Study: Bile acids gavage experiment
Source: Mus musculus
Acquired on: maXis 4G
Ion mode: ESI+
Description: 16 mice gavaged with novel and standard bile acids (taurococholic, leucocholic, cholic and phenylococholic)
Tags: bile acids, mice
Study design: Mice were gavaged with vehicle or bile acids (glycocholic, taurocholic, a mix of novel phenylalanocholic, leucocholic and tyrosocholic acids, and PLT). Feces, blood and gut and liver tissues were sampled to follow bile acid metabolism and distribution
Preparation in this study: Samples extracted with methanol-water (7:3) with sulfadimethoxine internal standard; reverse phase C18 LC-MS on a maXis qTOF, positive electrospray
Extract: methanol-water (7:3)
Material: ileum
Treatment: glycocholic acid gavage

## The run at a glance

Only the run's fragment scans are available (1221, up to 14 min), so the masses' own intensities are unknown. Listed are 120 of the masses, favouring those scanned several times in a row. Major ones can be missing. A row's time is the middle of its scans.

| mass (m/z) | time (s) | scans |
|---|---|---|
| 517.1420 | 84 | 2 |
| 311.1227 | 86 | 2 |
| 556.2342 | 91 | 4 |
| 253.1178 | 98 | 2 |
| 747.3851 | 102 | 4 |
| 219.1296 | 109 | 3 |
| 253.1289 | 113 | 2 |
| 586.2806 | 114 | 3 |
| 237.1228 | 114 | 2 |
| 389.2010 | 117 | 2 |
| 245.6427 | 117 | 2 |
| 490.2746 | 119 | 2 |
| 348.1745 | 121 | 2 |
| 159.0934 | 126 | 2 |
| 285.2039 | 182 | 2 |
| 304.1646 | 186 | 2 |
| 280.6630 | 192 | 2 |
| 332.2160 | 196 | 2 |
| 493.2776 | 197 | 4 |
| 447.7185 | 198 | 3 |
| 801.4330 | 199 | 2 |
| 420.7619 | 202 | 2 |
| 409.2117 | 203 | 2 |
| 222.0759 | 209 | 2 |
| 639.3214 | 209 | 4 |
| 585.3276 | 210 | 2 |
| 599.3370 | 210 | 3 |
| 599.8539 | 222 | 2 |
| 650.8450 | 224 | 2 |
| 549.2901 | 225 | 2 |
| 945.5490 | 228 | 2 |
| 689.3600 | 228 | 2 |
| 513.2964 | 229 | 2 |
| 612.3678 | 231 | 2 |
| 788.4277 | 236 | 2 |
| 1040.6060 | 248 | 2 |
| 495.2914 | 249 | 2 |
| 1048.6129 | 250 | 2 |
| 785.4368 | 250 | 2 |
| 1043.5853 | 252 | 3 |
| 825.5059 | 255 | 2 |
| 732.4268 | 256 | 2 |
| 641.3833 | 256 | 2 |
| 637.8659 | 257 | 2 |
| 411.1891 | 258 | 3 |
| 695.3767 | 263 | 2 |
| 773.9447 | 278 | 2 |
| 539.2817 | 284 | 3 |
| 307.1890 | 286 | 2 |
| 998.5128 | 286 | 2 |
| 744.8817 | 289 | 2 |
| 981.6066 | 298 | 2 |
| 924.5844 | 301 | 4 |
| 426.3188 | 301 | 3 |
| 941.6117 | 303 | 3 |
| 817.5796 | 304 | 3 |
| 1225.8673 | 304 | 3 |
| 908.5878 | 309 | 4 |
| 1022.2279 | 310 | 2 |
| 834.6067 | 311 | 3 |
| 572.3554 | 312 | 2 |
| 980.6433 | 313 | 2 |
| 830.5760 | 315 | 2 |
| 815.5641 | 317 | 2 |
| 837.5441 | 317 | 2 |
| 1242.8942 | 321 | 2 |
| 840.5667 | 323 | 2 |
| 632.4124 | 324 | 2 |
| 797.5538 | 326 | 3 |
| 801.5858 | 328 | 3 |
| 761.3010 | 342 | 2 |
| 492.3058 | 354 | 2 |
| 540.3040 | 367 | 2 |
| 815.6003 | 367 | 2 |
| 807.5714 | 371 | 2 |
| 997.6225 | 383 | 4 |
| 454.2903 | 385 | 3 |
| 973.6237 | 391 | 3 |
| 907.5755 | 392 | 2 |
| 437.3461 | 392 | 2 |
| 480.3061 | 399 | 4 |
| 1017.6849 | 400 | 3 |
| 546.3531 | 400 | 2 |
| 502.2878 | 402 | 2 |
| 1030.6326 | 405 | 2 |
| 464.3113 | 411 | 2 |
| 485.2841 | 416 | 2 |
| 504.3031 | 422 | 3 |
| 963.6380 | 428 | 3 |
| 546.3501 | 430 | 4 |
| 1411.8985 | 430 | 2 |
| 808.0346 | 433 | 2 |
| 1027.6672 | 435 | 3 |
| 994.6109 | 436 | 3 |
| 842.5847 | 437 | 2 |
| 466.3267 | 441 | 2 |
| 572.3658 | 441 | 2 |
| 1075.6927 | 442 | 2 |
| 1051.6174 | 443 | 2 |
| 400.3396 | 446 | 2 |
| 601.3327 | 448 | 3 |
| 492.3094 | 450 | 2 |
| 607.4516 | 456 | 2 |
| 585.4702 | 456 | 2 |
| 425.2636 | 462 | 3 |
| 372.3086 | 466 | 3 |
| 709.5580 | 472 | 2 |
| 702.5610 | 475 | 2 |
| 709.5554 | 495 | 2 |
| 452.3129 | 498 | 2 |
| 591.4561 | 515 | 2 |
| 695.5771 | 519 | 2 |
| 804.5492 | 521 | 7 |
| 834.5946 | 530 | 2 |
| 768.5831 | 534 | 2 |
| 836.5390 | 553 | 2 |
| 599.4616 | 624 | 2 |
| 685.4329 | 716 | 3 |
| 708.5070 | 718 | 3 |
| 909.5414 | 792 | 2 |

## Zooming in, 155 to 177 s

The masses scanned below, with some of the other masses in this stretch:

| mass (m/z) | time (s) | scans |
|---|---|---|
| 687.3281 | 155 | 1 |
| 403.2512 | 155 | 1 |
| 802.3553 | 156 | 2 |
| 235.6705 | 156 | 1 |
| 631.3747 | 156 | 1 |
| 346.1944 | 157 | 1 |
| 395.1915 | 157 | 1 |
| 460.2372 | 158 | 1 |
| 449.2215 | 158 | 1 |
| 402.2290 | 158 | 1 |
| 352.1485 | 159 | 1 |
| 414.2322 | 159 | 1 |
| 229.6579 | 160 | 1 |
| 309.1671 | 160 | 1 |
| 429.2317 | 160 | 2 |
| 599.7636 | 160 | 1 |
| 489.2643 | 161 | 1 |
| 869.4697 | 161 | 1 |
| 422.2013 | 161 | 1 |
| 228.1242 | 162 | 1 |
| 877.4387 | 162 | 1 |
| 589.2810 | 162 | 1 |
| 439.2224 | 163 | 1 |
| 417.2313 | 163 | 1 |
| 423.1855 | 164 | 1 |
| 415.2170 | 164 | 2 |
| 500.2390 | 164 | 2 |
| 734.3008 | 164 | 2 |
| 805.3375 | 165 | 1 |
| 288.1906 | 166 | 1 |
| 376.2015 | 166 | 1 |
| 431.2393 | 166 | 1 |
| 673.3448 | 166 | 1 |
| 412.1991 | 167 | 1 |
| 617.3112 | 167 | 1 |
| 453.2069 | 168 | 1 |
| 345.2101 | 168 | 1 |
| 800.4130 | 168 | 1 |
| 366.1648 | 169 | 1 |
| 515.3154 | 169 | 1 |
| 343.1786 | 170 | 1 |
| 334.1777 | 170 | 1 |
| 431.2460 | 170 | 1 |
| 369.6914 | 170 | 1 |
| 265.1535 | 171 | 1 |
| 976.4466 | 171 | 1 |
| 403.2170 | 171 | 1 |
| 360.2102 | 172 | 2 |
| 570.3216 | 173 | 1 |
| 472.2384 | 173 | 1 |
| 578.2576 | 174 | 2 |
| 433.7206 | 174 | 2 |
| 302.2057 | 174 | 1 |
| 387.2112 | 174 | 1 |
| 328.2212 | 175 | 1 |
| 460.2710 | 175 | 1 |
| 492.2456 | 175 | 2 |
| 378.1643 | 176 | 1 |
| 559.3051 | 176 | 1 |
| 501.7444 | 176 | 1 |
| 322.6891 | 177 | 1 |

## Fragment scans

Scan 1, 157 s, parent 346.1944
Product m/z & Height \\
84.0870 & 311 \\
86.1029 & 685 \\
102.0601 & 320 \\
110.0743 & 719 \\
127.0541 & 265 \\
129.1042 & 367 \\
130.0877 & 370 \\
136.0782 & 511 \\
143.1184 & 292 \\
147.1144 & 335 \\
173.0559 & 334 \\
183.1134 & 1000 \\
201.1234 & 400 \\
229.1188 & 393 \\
Ion formula probably C15H28N3O6+. A better scan would help confirm this.

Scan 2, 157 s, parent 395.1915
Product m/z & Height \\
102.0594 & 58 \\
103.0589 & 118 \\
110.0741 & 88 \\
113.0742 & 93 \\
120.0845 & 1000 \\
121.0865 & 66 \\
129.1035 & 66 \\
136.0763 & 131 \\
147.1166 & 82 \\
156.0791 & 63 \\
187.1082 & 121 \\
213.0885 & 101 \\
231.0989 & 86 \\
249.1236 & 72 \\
Low-mass fragments fit 147.1166 C11H15+, 136.0763 C8H10NO+.

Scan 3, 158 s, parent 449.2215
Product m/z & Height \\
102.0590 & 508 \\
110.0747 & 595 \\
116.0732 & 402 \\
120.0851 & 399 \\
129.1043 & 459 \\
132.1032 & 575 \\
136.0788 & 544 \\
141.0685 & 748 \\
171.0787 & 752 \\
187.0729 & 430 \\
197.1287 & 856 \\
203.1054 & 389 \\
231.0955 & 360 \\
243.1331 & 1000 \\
Not annotated.

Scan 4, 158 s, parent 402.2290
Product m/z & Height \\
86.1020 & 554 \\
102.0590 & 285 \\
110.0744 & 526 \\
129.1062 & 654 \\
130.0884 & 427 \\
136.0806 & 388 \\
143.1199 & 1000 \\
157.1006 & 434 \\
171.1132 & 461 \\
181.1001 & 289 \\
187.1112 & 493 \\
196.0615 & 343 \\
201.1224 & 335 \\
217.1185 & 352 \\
Low-mass fragments fit 171.1132 C8H15N2O2+.

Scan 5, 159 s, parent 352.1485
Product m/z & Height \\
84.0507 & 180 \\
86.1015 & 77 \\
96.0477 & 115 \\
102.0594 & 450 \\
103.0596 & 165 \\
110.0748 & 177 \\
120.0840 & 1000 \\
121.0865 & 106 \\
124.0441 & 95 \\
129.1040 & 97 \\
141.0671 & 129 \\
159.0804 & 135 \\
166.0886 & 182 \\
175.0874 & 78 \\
Likely formula C16H21N3O6 ([M+H]+, ion C16H22N3O6+). Some main peaks are unassigned, so the spectrum may be mixed.

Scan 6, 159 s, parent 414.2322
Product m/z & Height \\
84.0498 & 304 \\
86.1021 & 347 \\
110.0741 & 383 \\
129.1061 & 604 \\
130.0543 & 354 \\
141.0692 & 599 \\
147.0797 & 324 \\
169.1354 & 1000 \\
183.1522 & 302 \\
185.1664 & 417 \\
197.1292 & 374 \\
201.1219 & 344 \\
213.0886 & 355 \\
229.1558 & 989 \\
Ion formula probably C18H32N5O6+. A better scan would help confirm this.

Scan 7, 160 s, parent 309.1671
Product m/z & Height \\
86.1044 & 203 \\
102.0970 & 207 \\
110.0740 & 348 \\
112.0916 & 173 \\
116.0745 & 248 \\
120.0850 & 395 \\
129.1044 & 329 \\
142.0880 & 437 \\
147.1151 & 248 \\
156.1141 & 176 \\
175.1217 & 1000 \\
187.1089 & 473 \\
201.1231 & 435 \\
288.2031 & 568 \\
Precursor loses C6H10O5 to 147.1151, C6H12O6 to 129.1044.

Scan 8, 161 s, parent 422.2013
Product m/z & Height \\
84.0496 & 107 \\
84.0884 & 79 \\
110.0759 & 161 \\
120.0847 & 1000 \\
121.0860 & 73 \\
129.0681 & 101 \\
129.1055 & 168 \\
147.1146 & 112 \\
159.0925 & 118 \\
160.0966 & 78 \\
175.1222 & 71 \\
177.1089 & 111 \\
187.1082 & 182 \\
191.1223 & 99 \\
Low-mass fragments fit 159.0925 C10H11N2+.

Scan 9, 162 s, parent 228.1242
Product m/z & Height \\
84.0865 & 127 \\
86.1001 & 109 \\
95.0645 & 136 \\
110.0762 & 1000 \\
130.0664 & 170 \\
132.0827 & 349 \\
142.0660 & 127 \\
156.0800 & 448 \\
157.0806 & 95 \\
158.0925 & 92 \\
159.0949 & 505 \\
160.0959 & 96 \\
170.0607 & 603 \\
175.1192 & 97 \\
No annotation.

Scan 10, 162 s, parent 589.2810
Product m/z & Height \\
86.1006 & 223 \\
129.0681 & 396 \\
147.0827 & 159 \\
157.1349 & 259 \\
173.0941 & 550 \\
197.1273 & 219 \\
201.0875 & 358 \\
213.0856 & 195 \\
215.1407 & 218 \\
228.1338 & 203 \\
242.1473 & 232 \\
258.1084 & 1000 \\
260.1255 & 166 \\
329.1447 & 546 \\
Likely formula C24H40N6O11 ([M+H]+, ion C24H41N6O11+). A better scan would help confirm this. Estimated probability 0.85.
Peak assignments:
258.1084 C10H16N3O5+
242.1473 C6H20N5O5+
228.1338 C10H18N3O3+
201.0875 C8H13N2O4+
197.1273 C8H15N5O+•
173.0941 C10H11N3+•

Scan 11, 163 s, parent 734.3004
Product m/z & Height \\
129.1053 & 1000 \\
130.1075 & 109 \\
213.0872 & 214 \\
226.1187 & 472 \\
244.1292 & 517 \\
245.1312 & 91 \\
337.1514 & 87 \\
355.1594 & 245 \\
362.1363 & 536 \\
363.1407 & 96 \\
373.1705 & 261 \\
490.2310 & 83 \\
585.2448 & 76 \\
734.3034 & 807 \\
Likely formula C29H47N7O13S ([M+H]+, ion C29H48N7O13S+). Estimated probability 0.93.
Peak assignments:
734.3034 precursor
585.2448 C22H41N4O12S+
244.1292 C10H18N3O4+
226.1187 C10H16N3O3+
213.0872 C9H13N2O4+

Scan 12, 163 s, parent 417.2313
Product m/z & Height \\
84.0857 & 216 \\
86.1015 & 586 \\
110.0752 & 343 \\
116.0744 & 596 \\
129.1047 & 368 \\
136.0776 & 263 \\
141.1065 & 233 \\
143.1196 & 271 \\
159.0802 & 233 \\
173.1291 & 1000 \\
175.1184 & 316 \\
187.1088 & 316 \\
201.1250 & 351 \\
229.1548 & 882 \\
Not annotated.

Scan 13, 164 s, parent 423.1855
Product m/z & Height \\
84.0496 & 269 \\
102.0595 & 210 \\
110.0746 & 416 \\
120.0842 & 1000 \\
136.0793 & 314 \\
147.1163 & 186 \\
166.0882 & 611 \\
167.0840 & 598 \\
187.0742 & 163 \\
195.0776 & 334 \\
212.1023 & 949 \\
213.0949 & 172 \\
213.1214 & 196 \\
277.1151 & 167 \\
Ion formula probably C19H27N4O7+.

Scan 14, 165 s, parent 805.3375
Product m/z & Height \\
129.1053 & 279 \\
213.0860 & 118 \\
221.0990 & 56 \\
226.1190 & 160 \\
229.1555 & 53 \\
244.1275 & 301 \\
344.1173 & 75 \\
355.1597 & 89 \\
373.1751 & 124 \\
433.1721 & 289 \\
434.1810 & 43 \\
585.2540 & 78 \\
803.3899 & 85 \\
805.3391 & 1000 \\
Ion formula probably C32H53N8O14S+. Estimated probability 0.58.
Peak assignments:
805.3391 precursor
229.1555 C11H21N2O3+
226.1190 C10H16N3O3+
213.0860 C7H11N5O3+•

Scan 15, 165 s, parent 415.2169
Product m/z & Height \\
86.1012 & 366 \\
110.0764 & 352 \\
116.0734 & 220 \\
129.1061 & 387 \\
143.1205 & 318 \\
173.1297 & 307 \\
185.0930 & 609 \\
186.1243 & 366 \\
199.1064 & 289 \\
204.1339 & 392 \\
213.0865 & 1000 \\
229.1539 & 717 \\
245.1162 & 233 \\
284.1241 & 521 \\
No confident match or formula.

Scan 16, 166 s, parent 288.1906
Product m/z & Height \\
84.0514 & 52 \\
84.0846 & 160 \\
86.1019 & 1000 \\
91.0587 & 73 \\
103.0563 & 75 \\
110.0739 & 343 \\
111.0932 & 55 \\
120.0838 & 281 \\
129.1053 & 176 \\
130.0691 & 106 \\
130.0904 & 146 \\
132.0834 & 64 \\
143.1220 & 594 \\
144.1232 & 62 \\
Ion formula probably C13H26N3O4+. The call may need more than this one scan. Some main peaks are unassigned, so the spectrum may be mixed.

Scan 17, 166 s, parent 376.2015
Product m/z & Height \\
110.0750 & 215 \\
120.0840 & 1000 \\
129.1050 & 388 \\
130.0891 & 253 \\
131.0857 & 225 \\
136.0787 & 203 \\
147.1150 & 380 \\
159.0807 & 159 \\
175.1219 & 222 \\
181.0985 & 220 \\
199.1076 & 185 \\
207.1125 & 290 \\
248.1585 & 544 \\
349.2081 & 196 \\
Low-mass fragments fit 131.0857 C10H11+.

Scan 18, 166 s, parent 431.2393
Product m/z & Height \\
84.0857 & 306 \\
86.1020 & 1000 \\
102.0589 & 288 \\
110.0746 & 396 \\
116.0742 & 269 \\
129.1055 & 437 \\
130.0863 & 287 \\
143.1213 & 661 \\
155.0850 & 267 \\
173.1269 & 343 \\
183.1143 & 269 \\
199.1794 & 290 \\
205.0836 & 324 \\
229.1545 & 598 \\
Low-mass fragments fit 155.0850 C12H11+, 130.0863 C6H12NO2+.

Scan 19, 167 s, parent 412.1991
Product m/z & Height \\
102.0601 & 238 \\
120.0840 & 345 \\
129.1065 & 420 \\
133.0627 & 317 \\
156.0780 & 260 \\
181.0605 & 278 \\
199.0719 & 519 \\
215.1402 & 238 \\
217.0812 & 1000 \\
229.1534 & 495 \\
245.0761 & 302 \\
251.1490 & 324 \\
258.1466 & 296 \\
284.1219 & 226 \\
Unassigned.

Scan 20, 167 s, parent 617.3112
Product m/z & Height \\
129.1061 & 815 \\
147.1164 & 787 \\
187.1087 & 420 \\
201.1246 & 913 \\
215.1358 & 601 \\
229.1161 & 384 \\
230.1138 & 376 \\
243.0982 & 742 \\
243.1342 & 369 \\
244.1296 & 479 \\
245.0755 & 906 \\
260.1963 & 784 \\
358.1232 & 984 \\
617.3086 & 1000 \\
Low-mass fragments fit 147.1164 C11H15+.

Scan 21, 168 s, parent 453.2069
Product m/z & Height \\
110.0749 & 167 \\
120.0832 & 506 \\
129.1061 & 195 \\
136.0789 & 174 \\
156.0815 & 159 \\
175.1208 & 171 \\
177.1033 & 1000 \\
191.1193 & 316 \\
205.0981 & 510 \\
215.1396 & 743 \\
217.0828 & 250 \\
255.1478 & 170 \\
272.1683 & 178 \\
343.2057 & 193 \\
Low-mass fragments fit 156.0815 C11H10N+.

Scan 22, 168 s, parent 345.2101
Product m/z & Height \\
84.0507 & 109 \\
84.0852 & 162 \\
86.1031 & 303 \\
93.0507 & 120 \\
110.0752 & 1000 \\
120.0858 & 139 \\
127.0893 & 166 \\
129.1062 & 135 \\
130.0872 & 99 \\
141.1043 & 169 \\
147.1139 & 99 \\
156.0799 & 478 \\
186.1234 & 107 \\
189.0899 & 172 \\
Low-mass fragments fit 130.0872 C6H12NO2+.

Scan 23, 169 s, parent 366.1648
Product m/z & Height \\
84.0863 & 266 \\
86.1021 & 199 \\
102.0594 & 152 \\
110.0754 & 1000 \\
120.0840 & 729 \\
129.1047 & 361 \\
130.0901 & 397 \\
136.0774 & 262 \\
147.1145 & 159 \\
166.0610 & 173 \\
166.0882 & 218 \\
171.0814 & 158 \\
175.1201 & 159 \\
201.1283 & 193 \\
Ion formula probably C17H24N3O6+. A better scan would help confirm this. Some main peaks are unassigned, so the spectrum may be mixed.

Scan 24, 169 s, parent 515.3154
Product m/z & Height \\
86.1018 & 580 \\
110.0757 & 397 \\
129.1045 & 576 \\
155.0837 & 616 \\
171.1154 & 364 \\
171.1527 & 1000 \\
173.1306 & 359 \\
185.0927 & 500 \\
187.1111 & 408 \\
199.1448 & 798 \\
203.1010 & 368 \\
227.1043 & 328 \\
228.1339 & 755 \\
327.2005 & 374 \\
The ion is C23H43N6O7+. A better scan would help confirm this.

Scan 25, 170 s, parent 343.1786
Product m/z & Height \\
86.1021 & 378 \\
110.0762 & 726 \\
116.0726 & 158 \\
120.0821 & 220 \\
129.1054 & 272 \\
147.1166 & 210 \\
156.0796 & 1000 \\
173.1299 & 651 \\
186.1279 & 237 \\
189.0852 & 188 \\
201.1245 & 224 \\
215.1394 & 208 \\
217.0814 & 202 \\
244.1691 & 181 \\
Low-mass fragments fit 147.1166 C11H15+.

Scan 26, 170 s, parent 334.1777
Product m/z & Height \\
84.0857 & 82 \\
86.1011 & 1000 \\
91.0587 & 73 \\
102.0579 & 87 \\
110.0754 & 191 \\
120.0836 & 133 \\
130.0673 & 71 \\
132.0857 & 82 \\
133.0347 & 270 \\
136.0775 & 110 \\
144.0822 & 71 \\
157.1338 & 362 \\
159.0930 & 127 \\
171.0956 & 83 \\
Likely formula C14H27N3O4S ([M+H]+, ion C14H28N3O4S+). Some main peaks are unassigned, so the spectrum may be mixed.

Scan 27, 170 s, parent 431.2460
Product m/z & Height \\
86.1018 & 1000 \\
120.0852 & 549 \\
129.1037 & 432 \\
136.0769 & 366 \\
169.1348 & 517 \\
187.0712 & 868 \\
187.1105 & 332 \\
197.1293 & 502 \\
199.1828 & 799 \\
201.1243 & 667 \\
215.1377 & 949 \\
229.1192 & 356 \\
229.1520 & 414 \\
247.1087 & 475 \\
Unassigned.

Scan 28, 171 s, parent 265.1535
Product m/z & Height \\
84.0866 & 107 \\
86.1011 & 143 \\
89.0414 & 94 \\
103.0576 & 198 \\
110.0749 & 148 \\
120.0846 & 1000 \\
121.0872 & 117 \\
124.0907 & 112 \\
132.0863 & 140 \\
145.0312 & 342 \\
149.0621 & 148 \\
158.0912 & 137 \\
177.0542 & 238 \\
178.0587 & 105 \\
Likely formula C14H20N2O3 ([M+H]+, ion C14H21N2O3+). Some main peaks are unassigned, so the spectrum may be mixed.

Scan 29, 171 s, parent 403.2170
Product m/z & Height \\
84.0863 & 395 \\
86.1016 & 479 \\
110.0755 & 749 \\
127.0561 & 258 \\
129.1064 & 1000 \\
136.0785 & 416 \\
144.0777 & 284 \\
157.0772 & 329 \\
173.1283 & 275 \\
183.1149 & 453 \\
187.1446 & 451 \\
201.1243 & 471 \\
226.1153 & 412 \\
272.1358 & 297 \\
No confident match or formula.

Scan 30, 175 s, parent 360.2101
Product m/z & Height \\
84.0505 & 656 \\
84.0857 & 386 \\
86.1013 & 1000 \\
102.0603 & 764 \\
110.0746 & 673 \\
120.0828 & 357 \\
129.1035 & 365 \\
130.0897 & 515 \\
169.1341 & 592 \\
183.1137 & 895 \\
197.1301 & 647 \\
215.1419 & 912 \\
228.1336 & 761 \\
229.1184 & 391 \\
The ion is C16H30N3O6+. A better scan would help confirm this. Some main peaks are unassigned, so the spectrum may be mixed.

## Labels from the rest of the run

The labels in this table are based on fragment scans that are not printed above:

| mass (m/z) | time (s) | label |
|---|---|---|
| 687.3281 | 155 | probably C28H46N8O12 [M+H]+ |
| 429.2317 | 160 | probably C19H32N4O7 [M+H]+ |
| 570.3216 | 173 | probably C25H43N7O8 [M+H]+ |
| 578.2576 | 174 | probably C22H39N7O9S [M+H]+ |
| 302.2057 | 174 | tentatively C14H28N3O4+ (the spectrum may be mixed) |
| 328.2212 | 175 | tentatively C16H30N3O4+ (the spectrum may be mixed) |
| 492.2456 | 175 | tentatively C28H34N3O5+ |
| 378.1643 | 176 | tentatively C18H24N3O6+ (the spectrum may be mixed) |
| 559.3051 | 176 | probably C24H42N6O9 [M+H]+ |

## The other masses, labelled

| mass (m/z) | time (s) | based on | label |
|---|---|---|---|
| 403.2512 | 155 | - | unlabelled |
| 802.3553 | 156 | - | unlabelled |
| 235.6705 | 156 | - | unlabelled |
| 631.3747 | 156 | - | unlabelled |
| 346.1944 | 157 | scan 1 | tentatively C15H28N3O6+ |
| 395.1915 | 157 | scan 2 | unlabelled |
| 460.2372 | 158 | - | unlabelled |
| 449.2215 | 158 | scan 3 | unlabelled |
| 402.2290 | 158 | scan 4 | unlabelled |
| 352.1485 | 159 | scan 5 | probably C16H21N3O6 [M+H]+ (the spectrum may be mixed) |
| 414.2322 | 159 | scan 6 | tentatively C18H32N5O6+ |
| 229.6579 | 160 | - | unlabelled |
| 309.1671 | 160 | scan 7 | unlabelled |
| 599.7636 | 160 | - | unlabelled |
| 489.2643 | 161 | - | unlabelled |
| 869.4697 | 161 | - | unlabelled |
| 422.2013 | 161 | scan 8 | unlabelled |
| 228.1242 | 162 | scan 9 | unlabelled |
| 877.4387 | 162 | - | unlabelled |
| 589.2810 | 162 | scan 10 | probably C24H40N6O11 [M+H]+ |
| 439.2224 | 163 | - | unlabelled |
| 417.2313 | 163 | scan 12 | unlabelled |
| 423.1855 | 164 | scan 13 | tentatively C19H27N4O7+ |
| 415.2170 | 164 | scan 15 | unlabelled |
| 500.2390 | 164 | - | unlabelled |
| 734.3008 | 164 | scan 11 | probably C29H47N7O13S [M+H]+ |
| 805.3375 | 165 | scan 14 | tentatively C32H53N8O14S+ |
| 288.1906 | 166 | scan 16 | tentatively C13H26N3O4+ (the spectrum may be mixed) |
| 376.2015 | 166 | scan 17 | unlabelled |
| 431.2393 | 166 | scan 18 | unlabelled |
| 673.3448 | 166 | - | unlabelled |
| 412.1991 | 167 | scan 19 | unlabelled |
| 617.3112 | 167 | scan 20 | unlabelled |
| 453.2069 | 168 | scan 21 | unlabelled |
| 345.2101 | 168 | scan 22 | unlabelled |
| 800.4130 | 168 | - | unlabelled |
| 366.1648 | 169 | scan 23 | tentatively C17H24N3O6+ (the spectrum may be mixed) |
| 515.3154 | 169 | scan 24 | probably C23H43N6O7+ |
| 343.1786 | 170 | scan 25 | unlabelled |
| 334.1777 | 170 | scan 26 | probably C14H27N3O4S [M+H]+ (the spectrum may be mixed) |
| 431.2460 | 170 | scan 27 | unlabelled |
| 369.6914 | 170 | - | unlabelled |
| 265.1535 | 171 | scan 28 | probably C14H20N2O3 [M+H]+ (the spectrum may be mixed) |
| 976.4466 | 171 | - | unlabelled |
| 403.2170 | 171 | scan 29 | unlabelled |
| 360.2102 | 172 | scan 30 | probably C16H30N3O6+ (the spectrum may be mixed) |
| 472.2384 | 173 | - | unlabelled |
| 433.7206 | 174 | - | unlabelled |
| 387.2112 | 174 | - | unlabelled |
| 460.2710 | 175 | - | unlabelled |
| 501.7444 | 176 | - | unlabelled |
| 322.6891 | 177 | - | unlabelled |